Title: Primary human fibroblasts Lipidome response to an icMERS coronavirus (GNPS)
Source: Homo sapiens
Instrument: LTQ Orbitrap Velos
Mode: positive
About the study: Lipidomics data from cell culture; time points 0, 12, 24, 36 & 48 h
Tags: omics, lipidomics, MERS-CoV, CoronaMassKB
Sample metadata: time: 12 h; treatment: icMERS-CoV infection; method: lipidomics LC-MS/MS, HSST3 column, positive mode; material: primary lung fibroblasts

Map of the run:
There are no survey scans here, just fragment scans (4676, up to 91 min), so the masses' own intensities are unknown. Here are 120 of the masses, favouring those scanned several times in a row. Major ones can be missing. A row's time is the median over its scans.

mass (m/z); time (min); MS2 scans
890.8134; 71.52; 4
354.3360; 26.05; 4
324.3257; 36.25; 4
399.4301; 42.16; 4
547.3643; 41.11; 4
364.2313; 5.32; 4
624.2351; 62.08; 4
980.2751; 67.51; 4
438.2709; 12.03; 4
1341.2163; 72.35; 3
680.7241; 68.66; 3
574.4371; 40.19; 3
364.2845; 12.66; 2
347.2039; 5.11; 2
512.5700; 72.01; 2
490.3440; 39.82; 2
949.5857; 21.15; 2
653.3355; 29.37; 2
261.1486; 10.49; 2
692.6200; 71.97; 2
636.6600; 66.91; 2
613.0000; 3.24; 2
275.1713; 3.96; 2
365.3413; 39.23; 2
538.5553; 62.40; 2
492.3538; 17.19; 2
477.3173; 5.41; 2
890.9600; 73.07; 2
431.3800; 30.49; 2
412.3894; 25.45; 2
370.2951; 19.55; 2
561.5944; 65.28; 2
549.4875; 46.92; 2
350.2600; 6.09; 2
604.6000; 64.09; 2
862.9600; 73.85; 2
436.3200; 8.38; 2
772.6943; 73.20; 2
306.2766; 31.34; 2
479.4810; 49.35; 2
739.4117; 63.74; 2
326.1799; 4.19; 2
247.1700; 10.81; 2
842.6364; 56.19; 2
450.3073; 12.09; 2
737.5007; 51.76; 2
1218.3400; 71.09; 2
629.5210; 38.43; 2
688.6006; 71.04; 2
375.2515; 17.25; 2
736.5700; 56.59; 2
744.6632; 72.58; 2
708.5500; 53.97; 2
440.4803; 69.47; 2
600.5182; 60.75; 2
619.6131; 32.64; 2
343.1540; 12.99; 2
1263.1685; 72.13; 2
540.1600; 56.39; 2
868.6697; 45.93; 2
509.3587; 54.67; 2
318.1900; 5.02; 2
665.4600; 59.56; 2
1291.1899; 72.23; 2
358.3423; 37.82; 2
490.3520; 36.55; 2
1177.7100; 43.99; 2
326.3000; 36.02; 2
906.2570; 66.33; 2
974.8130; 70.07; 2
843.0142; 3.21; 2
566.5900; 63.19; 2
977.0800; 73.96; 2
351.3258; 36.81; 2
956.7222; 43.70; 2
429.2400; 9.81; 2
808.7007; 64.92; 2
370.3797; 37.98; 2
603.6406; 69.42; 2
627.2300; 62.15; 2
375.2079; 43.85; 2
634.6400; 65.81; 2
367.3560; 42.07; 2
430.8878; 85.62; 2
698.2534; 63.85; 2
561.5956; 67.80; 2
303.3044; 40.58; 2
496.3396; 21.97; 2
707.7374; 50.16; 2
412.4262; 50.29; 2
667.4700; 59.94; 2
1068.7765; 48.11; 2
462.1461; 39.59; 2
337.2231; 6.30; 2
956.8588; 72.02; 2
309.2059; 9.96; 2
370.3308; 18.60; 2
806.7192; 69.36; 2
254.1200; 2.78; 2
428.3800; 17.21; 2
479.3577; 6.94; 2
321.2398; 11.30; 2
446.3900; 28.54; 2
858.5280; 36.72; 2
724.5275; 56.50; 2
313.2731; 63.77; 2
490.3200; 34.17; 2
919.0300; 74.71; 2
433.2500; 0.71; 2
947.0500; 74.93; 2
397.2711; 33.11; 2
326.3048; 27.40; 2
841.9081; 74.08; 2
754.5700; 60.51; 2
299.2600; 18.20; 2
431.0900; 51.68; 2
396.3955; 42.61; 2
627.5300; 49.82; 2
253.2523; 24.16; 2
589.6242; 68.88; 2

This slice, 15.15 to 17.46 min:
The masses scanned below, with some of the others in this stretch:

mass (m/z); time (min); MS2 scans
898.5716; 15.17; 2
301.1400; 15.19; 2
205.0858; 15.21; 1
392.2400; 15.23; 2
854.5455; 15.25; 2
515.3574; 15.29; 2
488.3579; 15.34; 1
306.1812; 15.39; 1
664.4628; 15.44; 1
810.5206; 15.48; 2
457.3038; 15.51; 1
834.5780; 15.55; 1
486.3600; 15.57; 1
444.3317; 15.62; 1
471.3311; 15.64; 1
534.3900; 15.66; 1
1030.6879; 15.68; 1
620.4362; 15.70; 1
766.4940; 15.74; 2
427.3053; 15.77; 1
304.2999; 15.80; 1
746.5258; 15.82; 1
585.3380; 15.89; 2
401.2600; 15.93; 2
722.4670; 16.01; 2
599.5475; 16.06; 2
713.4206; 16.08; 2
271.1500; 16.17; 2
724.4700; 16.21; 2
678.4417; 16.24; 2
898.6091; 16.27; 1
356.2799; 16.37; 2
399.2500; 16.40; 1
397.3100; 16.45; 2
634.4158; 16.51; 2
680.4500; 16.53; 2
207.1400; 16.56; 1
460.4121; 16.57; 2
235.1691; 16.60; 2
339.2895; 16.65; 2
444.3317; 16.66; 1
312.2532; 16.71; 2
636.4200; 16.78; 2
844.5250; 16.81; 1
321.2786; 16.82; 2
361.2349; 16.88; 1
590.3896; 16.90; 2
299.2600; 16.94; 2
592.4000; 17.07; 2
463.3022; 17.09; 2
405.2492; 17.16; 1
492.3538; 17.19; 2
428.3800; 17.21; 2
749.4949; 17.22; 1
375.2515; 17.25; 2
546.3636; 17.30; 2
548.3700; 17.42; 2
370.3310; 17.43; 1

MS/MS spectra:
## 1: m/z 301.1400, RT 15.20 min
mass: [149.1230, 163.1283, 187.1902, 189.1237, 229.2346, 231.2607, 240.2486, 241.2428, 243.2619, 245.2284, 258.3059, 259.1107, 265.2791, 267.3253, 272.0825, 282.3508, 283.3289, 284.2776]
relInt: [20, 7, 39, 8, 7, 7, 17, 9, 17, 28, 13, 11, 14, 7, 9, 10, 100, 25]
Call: The ion is C16H22NaO4+. A better scan would help confirm this.

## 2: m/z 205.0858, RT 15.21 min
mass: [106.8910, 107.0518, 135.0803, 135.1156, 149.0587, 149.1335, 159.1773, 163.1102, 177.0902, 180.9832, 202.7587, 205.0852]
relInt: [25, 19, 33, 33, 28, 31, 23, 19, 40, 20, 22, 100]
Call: Best ion formula, uncertain: C12H13O3+.

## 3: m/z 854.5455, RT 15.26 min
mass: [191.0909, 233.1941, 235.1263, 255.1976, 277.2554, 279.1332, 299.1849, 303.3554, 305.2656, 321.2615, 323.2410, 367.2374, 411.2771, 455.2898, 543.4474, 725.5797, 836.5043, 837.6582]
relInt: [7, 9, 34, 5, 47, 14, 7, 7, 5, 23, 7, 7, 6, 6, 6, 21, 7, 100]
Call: The ion is C42H80NO16+. A better scan would help confirm this. Much of the strong signal is not assigned to this ion.

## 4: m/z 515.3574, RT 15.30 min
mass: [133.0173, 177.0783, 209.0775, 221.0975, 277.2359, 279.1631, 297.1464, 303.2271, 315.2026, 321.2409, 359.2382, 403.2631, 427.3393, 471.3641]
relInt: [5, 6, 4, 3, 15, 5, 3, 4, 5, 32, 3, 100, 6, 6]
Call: The ion is C28H51O8+. A better scan would help confirm this. Much of the strong signal is not assigned to this ion.

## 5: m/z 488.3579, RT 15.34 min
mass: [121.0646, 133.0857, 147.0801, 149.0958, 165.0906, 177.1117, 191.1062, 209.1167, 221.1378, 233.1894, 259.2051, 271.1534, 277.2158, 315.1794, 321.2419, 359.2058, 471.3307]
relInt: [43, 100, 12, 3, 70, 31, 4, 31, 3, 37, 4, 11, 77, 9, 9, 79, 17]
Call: [M+NH4]+ of C26H46O7; a weak lead is CC(C)(C)CC(C)(C)c1ccc(OCCOCCOCCOCCOCCOCCO)cc1 or something close to it. Confidence 0.53. Likely class: Benzene and substituted derivatives.
Possible structures for C26H46O7 [M+NH4]+ (probability):
- 0.42 CC(C)(C)CC(C)(C)c1ccc(OCCOCCOCCOCCOCCOCCO)cc1
- 0.58 something else
Assigned peaks:
- 121.0646 = C8H9O+
- 147.0801 = C10H11O+
- 165.0906 = C10H13O2+
- 191.1062 = C12H15O2+
- 209.1167 = C12H17O3+
- 233.1894 = C16H25O+
- 271.1534 = C14H23O5+
- 315.1794 = C16H27O6+
- 359.2058 = C18H31O7+
- 471.3307 = C26H47O7+

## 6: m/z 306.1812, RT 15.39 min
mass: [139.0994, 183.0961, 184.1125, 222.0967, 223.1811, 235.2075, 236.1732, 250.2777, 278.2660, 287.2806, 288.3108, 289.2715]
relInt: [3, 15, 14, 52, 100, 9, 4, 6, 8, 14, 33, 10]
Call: Best ion formula, uncertain: C16H24N3O3+. A better scan would help confirm this. Confidence 0.58.
Assigned peaks:
- 184.1125 = C13H14N+
- 223.1811 = C13H23N2O+

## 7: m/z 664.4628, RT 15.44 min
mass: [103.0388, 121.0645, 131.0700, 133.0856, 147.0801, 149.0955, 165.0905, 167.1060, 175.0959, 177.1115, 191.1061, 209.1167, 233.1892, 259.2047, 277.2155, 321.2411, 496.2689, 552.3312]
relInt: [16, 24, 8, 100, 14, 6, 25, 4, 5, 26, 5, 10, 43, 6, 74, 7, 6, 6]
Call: [M+NH4]+ of C34H62O11; a weak lead is Oxtoxynol-10, CC(C)(C)CC(C)(C)c1ccc(OCCOCCOCCOCCOCCOCCOCCOCCOCCOCCO)cc1 or something close to it. Confidence 0.51. Likely class: Benzene and substituted derivatives.
Possible structures for C34H62O11 [M+NH4]+ (probability):
- 0.29 Oxtoxynol-10, CC(C)(C)CC(C)(C)c1ccc(OCCOCCOCCOCCOCCOCCOCCOCCOCCOCCO)cc1
- 0.09 CCCCCCCCc1ccc(OCCOCCOCCOCCOCCOCCOCCOCCOCCOCCO)cc1
- 0.03 CCCCCC(C)(C)c1ccc(OCCOCCOCCOCCOCCOCCOCCOCCOCCOCCO)cc1
- 0.59 something else
Assigned peaks:
- 103.0388 = C4H7O3+
- 121.0645 = C8H9O+
- 131.0700 = C6H11O3+
- 133.0856 = C6H13O3+
- 147.0801 = C10H11O+
- 149.0955 = C10H13O+
- 165.0905 = C10H13O2+
- 175.0959 = C8H15O4+
- 177.1115 = C8H17O4+
- 191.1061 = C12H15O2+
- 209.1167 = C12H17O3+
- 233.1892 = C16H25O+
- 259.2047 = C18H27O+
- 277.2155 = C18H29O2+
- 321.2411 = C20H33O3+

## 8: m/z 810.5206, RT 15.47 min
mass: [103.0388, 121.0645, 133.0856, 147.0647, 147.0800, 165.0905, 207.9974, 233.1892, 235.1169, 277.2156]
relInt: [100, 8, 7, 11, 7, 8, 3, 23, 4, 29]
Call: C40H76NO15+; most likely C40H72O15 as [M+NH4]+. No structure assigned. Confidence 0.98. Likely class: Benzene and substituted derivatives.
Possible structures for C40H72O15 [M+NH4]+ (probability):
- 0.25 CCCCCCCCc1ccc(OCCOCCOCCOCCOCCOCCOCCOCCOCCOCCOCCOCCOCC(=O)O)cc1
- 0.13 CC(C)(C)CC(C)(C)c1ccc(OCCOCCOCCOCCOCCOCCOCCOCCOCCOCCOCCOCCOCC(=O)O)cc1 (in silico)
- 0.62 something else
Assigned peaks:
- 103.0388 = C4H7O3+
- 121.0645 = C8H9O+
- 133.0856 = C6H13O3+
- 147.0647 = C6H11O4+
- 147.0800 = C10H11O+
- 165.0905 = C10H13O2+
- 233.1892 = C16H25O+
- 235.1169 = C10H19O6+
- 277.2156 = C18H29O2+

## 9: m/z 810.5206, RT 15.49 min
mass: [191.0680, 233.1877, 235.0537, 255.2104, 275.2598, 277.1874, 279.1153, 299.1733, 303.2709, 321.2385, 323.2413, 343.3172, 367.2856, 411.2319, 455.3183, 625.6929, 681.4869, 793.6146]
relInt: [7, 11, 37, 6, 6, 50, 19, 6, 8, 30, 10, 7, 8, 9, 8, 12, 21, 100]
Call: The ion is C40H76NO15+. A better scan would help confirm this.

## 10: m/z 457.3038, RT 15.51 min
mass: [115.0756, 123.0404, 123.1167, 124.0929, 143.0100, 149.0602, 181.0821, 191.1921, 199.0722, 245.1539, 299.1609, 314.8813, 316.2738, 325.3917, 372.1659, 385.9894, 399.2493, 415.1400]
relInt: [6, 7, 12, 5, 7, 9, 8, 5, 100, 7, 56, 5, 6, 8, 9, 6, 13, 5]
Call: By mass alone: 123.1167 C9H15+, 115.0756 C6H11O2+. No confident formula. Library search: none.

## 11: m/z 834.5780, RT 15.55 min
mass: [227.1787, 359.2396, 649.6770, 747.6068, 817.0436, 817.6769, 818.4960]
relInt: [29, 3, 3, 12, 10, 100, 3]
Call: Best ion formula, uncertain: C40H84NO16+. A better scan would help confirm this. Much of the strong signal is not assigned to this ion.

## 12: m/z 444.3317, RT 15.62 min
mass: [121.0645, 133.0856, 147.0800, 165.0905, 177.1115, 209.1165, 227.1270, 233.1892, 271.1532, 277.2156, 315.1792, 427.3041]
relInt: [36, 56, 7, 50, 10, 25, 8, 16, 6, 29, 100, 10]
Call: [M+NH4]+ of C24H42O6; best candidate, uncertain: CC(C)(C)CC(C)(C)c1ccc(OCCOCCOCCOCCOCCO)cc1. Confidence 0.58. Likely class: Benzene and substituted derivatives.
Possible structures for C24H42O6 [M+NH4]+ (probability):
- 0.58 CC(C)(C)CC(C)(C)c1ccc(OCCOCCOCCOCCOCCO)cc1
- 0.04 CCCCCC(C)(C)c1ccc(OCCOCCOCCOCCOCCO)cc1
- 0.38 something else
Assigned peaks:
- 121.0645 = C8H9O+
- 147.0800 = C10H11O+
- 165.0905 = C10H13O2+
- 209.1165 = C12H17O3+
- 227.1270 = C12H19O4+
- 233.1892 = C16H25O+
- 271.1532 = C14H23O5+
- 315.1792 = C16H27O6+
- 427.3041 = C24H43O6+

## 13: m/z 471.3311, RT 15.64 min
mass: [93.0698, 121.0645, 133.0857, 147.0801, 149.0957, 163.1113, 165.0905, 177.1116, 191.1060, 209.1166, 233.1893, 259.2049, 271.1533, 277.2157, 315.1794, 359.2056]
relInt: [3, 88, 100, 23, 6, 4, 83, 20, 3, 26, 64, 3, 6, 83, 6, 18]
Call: [M+H]+ of C26H46O7; a weak lead is CC(C)(C)CC(C)(C)c1ccc(OCCOCCOCCOCCOCCOCCO)cc1 or something close to it. Confidence 0.52. Likely class: Benzene and substituted derivatives.
Possible structures for C26H46O7 [M+H]+ (probability):
- 0.39 CC(C)(C)CC(C)(C)c1ccc(OCCOCCOCCOCCOCCOCCO)cc1
- 0.61 something else
Assigned peaks:
- 121.0645 = C8H9O+
- 147.0801 = C10H11O+
- 149.0957 = C10H13O+
- 165.0905 = C10H13O2+
- 209.1166 = C12H17O3+
- 233.1893 = C16H25O+
- 271.1533 = C14H23O5+
- 277.2157 = C18H29O2+
- 315.1794 = C16H27O6+
- 359.2056 = C18H31O7+

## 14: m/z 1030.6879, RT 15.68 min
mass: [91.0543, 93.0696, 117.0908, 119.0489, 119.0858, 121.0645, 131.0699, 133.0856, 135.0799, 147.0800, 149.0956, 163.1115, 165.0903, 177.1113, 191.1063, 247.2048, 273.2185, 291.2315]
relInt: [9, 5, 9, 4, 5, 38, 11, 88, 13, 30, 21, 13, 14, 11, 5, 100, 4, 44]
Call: Best ion formula, uncertain: C51H100NO19+. Confidence 0.61.
Possible structures for C51H96O19 [M+NH4]+ (probability):
- 0.39 CCCCCCCCCc1ccc(OCCOCCOCCOCCOCCOCCOCCOCCOCCOCCOCCOCCOCCOCCOCCOCCOCCOCCO)cc1
- 0.61 something else
Assigned peaks:
- 91.0543 = C7H7+
- 93.0696 = C7H9+
- 117.0908 = C6H13O2+
- 119.0489 = C8H7O+
- 119.0858 = C9H11+
- 121.0645 = C8H9O+
- 131.0699 = C6H11O3+
- 133.0856 = C6H13O3+
- 135.0799 = C9H11O+
- 147.0800 = C10H11O+
- 149.0956 = C10H13O+
- 163.1115 = C11H15O+
- 165.0903 = C10H13O2+
- 177.1113 = C8H17O4+
- 191.1063 = C12H15O2+
- 247.2048 = C17H27O+
- 291.2315 = C19H31O2+

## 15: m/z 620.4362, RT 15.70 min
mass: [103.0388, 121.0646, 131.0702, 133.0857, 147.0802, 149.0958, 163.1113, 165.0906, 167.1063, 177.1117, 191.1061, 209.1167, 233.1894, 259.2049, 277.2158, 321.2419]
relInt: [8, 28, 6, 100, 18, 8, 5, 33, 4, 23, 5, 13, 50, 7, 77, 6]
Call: [M+NH4]+ of C32H58O10; a weak lead is CCCCCCCCc1ccc(OCCOCCOCCOCCOCCOCCOCCOCCOCCO)cc1 or something close to it. Confidence 0.52. Likely class: Benzene and substituted derivatives.
Assigned peaks:
- 103.0388 = C4H7O3+
- 121.0646 = C8H9O+
- 131.0702 = C6H11O3+
- 133.0857 = C6H13O3+
- 147.0802 = C10H11O+
- 149.0958 = C10H13O+
- 163.1113 = C11H15O+
- 165.0906 = C10H13O2+
- 177.1117 = C8H17O4+
- 191.1061 = C12H15O2+
- 209.1167 = C12H17O3+
- 233.1894 = C16H25O+
- 259.2049 = C18H27O+
- 277.2158 = C18H29O2+
- 321.2419 = C20H33O3+

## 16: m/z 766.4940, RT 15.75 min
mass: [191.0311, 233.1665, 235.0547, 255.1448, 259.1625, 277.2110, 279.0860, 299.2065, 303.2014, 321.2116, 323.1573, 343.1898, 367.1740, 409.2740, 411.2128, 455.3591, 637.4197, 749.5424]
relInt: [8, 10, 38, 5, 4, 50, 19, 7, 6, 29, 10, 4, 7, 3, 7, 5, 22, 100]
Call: The ion is C38H72NO14+. A better scan would help confirm this. Much of the strong signal is not assigned to this ion.

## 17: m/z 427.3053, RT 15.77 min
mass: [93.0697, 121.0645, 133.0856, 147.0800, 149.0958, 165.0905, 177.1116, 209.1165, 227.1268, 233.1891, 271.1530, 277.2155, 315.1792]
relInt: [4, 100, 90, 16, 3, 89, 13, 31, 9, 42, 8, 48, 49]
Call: [M+H]+ of C24H42O6; a weak lead is CC(C)(C)CC(C)(C)c1ccc(OCCOCCOCCOCCOCCO)cc1 or something close to it. Confidence 0.52. Likely class: Benzene and substituted derivatives.
Possible structures for C24H42O6 [M+H]+ (probability):
- 0.40 CC(C)(C)CC(C)(C)c1ccc(OCCOCCOCCOCCOCCO)cc1
- 0.04 CCCCCC(C)(C)c1ccc(OCCOCCOCCOCCOCCO)cc1
- 0.56 something else
Assigned peaks:
- 121.0645 = C8H9O+
- 147.0800 = C10H11O+
- 165.0905 = C10H13O2+
- 209.1165 = C12H17O3+
- 227.1268 = C12H19O4+
- 233.1891 = C16H25O+
- 271.1530 = C14H23O5+
- 277.2155 = C18H29O2+
- 315.1792 = C16H27O6+

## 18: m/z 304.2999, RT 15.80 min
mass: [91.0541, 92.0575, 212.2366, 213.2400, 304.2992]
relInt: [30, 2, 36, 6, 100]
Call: [M]+ of C21H38N; a weak lead is Benzododecinium, CCCCCCCCCCCC[N+](C)(C)Cc1ccccc1 or something close to it. Confidence 0.64. Likely class: Benzene and substituted derivatives.
Assigned peaks:
- 91.0541 = C7H7+
- 212.2366 = C14H30N+
- 304.2992 = C21H38N+ (precursor)

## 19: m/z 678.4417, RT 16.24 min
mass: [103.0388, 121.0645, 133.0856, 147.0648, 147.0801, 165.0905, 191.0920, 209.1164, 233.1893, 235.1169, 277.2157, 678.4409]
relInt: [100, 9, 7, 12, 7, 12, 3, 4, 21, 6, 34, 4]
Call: C34H64NO12+; most likely C34H60O12 as [M+NH4]+. No structure assigned. Confidence 0.99.
Possible structures for C34H60O12 [M+NH4]+ (probability):
- 0.14 CC(C)(C)CC(C)(C)c1ccc(OCCOCCOCCOCCOCCOCCOCCOCCOCCOCC(=O)O)cc1 (in silico)
- 0.14 CCCCCCCCc1ccc(OCCOCCOCCOCCOCCOCCOCCOCCOCCOCC(=O)O)cc1
- 0.72 something else
Assigned peaks:
- 103.0388 = C4H7O3+
- 121.0645 = C8H9O+
- 133.0856 = C6H13O3+
- 147.0648 = C6H11O4+
- 147.0801 = C10H11O+
- 165.0905 = C10H13O2+
- 233.1893 = C16H25O+
- 235.1169 = C10H19O6+
- 277.2157 = C18H29O2+
- 678.4409 = C34H64NO12+ (precursor)

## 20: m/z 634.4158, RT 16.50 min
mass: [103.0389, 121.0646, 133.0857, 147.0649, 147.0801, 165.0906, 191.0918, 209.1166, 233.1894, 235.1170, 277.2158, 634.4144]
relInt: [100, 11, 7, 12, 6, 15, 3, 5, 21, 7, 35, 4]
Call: C32H60NO11+; most likely C32H56O11 as [M+NH4]+. No structure assigned. Confidence 0.92.
Possible structures for C32H56O11 [M+NH4]+ (probability):
- 0.16 CC(C)(C)CC(C)(C)c1ccc(OCCOCCOCCOCCOCCOCCOCCOCCOCC(=O)O)cc1 (in silico)
- 0.07 CCCCCCCCc1ccc(OCCOCCOCCOCCOCCOCCOCCOCCOCC(=O)O)cc1
- 0.04 CCCCCCCCc1ccccc1OCCOCCOCCOCCOCCOCCOCCOCCOCC(=O)O
- 0.73 something else
Assigned peaks:
- 103.0389 = C4H7O3+
- 121.0646 = C8H9O+
- 133.0857 = C6H13O3+
- 147.0649 = C6H11O4+
- 147.0801 = C10H11O+
- 165.0906 = C10H13O2+
- 209.1166 = C12H17O3+
- 233.1894 = C16H25O+
- 235.1170 = C10H19O6+
- 277.2158 = C18H29O2+
- 634.4144 = C32H60NO11+ (precursor)

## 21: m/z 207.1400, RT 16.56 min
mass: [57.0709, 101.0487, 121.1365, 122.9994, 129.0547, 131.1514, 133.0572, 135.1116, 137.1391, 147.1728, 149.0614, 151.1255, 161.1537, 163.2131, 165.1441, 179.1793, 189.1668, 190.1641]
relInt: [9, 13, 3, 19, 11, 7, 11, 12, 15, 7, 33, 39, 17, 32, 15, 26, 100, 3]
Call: By mass alone: 161.1537 C9H21O2+, 57.0709 C4H9+. No confident formula. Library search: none.

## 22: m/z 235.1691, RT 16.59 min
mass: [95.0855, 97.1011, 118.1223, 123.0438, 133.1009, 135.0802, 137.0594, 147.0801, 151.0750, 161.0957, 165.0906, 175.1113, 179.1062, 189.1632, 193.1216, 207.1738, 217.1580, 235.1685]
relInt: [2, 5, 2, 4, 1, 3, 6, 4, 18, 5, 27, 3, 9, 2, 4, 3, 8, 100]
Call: C15H23O2+; most likely C15H22O2 as [M+H]+. No structure assigned. Confidence 0.94.
Assigned peaks:
- 95.0855 = C7H11+
- 97.1011 = C7H13+
- 123.0438 = C7H7O2+
- 133.1009 = C10H13+
- 135.0802 = C9H11O+
- 137.0594 = C8H9O2+
- 147.0801 = C10H11O+
- 151.0750 = C9H11O2+
- 161.0957 = C11H13O+
- 165.0906 = C10H13O2+
- 175.1113 = C12H15O+
- 179.1062 = C11H15O2+
- 189.1632 = C14H21+
- 193.1216 = C12H17O2+
- 207.1738 = C14H23O+
- 217.1580 = C15H21O+
- 235.1685 = C15H23O2+ (precursor)

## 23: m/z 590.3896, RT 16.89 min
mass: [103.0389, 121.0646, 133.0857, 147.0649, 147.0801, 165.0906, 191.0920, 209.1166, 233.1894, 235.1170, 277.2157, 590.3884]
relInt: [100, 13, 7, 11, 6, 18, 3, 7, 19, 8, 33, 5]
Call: C30H56NO10+; most likely C30H52O10 as [M+NH4]+. No structure assigned. Confidence 0.98. Likely class: Benzene and substituted derivatives.
Possible structures for C30H52O10 [M+NH4]+ (probability):
- 0.20 CC(C)(C)CC(C)(C)c1ccc(OCCOCCOCCOCCOCCOCCOCCOCC(=O)O)cc1 (in silico)
- 0.08 CCCCCCCCc1ccc(OCCOCCOCCOCCOCCOCCOCCOCC(=O)O)cc1
- 0.72 something else
Assigned peaks:
- 103.0389 = C4H7O3+
- 121.0646 = C8H9O+
- 133.0857 = C6H13O3+
- 147.0649 = C6H11O4+
- 147.0801 = C10H11O+
- 165.0906 = C10H13O2+
- 209.1166 = C12H17O3+
- 233.1894 = C16H25O+
- 235.1170 = C10H19O6+
- 277.2157 = C18H29O2+
- 590.3884 = C30H56NO10+ (precursor)

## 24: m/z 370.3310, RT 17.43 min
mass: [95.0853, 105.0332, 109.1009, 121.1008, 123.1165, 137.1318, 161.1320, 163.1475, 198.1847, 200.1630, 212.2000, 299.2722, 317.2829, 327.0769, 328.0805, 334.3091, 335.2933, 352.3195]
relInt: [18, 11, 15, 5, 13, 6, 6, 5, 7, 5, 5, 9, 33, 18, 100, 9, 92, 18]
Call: Best ion formula, uncertain: C22H44NO3+. Another ion of the same compound would help confirm this. Confidence 0.86.
Assigned peaks:
- 95.0853 = C7H11+
- 105.0332 = C7H5O+
- 109.1009 = C8H13+
- 121.1008 = C9H13+
- 123.1165 = C9H15+
- 137.1318 = C10H17+
- 161.1320 = C12H17+
- 163.1475 = C12H19+
- 198.1847 = C12H24NO+
- 200.1630 = C11H22NO2+
- 212.2000 = C13H26NO+
- 299.2722 = C22H35+
- 317.2829 = C22H37O+
- 334.3091 = C22H40NO+
- 335.2933 = C22H39O2+
- 352.3195 = C22H42NO2+

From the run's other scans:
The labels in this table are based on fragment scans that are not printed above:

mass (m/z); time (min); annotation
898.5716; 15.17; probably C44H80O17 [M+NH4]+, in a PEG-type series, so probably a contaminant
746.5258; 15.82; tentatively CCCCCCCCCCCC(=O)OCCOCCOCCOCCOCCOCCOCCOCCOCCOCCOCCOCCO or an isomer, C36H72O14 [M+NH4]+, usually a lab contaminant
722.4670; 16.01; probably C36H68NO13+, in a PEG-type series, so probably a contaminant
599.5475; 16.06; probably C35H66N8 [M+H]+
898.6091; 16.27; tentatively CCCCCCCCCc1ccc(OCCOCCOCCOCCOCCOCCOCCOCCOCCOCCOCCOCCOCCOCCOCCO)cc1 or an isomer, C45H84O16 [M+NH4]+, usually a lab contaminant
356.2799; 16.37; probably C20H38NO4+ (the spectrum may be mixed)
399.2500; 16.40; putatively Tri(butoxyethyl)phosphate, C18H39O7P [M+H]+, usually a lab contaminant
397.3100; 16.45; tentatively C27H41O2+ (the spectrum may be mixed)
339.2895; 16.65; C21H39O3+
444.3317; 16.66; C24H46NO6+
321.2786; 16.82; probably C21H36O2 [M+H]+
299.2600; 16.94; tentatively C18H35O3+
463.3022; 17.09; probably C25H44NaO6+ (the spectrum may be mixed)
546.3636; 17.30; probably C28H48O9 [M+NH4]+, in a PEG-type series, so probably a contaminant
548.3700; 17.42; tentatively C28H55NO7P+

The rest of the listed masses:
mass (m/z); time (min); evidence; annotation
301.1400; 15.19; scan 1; probably C16H22NaO4+
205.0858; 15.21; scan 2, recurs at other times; tentatively C12H13O3+ (perhaps background, or a peak's tail)
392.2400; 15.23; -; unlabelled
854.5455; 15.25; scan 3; probably C42H80NO16+ (the spectrum may be mixed), in a PEG-type series, so probably a contaminant
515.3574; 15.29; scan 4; probably C28H51O8+ (the spectrum may be mixed)
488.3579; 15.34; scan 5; tentatively CC(C)(C)CC(C)(C)c1ccc(OCCOCCOCCOCCOCCOCCO)cc1 or an isomer, C26H46O7 [M+NH4]+, usually a lab contaminant
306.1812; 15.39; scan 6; tentatively C16H24N3O3+
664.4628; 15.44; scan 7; tentatively Oxtoxynol-10 or an isomer, C34H62O11 [M+NH4]+, usually a lab contaminant
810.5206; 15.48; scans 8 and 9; probably C40H72O15 [M+NH4]+, in a PEG-type series, so probably a contaminant
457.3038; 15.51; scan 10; unlabelled
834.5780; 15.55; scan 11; tentatively C40H84NO16+ (the spectrum may be mixed)
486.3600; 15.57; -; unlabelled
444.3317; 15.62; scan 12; tentatively CC(C)(C)CC(C)(C)c1ccc(OCCOCCOCCOCCOCCO)cc1, C24H42O6 [M+NH4]+, usually a lab contaminant
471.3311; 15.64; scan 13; tentatively CC(C)(C)CC(C)(C)c1ccc(OCCOCCOCCOCCOCCOCCO)cc1 or an isomer, C26H46O7 [M+H]+, usually a lab contaminant
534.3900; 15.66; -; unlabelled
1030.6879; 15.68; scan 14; tentatively C51H100NO19+
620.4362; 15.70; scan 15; tentatively CCCCCCCCc1ccc(OCCOCCOCCOCCOCCOCCOCCOCCOCCO)cc1 or an isomer, C32H58O10 [M+NH4]+, usually a lab contaminant
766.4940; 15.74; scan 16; probably C38H72NO14+ (the spectrum may be mixed), in a PEG-type series, so probably a contaminant
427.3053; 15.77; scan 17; tentatively CC(C)(C)CC(C)(C)c1ccc(OCCOCCOCCOCCOCCO)cc1 or an isomer, C24H42O6 [M+H]+, usually a lab contaminant
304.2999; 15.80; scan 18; tentatively Benzododecinium or an isomer, C21H38N [M]+, usually a lab contaminant
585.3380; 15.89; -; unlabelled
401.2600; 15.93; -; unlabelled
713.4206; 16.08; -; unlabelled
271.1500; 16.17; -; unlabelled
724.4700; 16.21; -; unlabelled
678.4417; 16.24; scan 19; probably C34H60O12 [M+NH4]+, in a PEG-type series, so probably a contaminant
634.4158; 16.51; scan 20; probably C32H56O11 [M+NH4]+, in a PEG-type series, so probably a contaminant
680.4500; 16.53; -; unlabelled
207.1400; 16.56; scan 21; unlabelled
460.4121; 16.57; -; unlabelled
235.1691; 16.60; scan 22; probably C15H22O2 [M+H]+
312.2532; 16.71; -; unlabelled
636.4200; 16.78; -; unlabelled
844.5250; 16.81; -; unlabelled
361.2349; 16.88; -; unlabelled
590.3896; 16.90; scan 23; probably C30H52O10 [M+NH4]+, in a PEG-type series, so probably a contaminant
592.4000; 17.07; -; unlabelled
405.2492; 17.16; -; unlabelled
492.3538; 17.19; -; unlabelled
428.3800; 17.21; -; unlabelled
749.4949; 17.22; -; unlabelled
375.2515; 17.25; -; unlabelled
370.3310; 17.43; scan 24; tentatively C22H44NO3+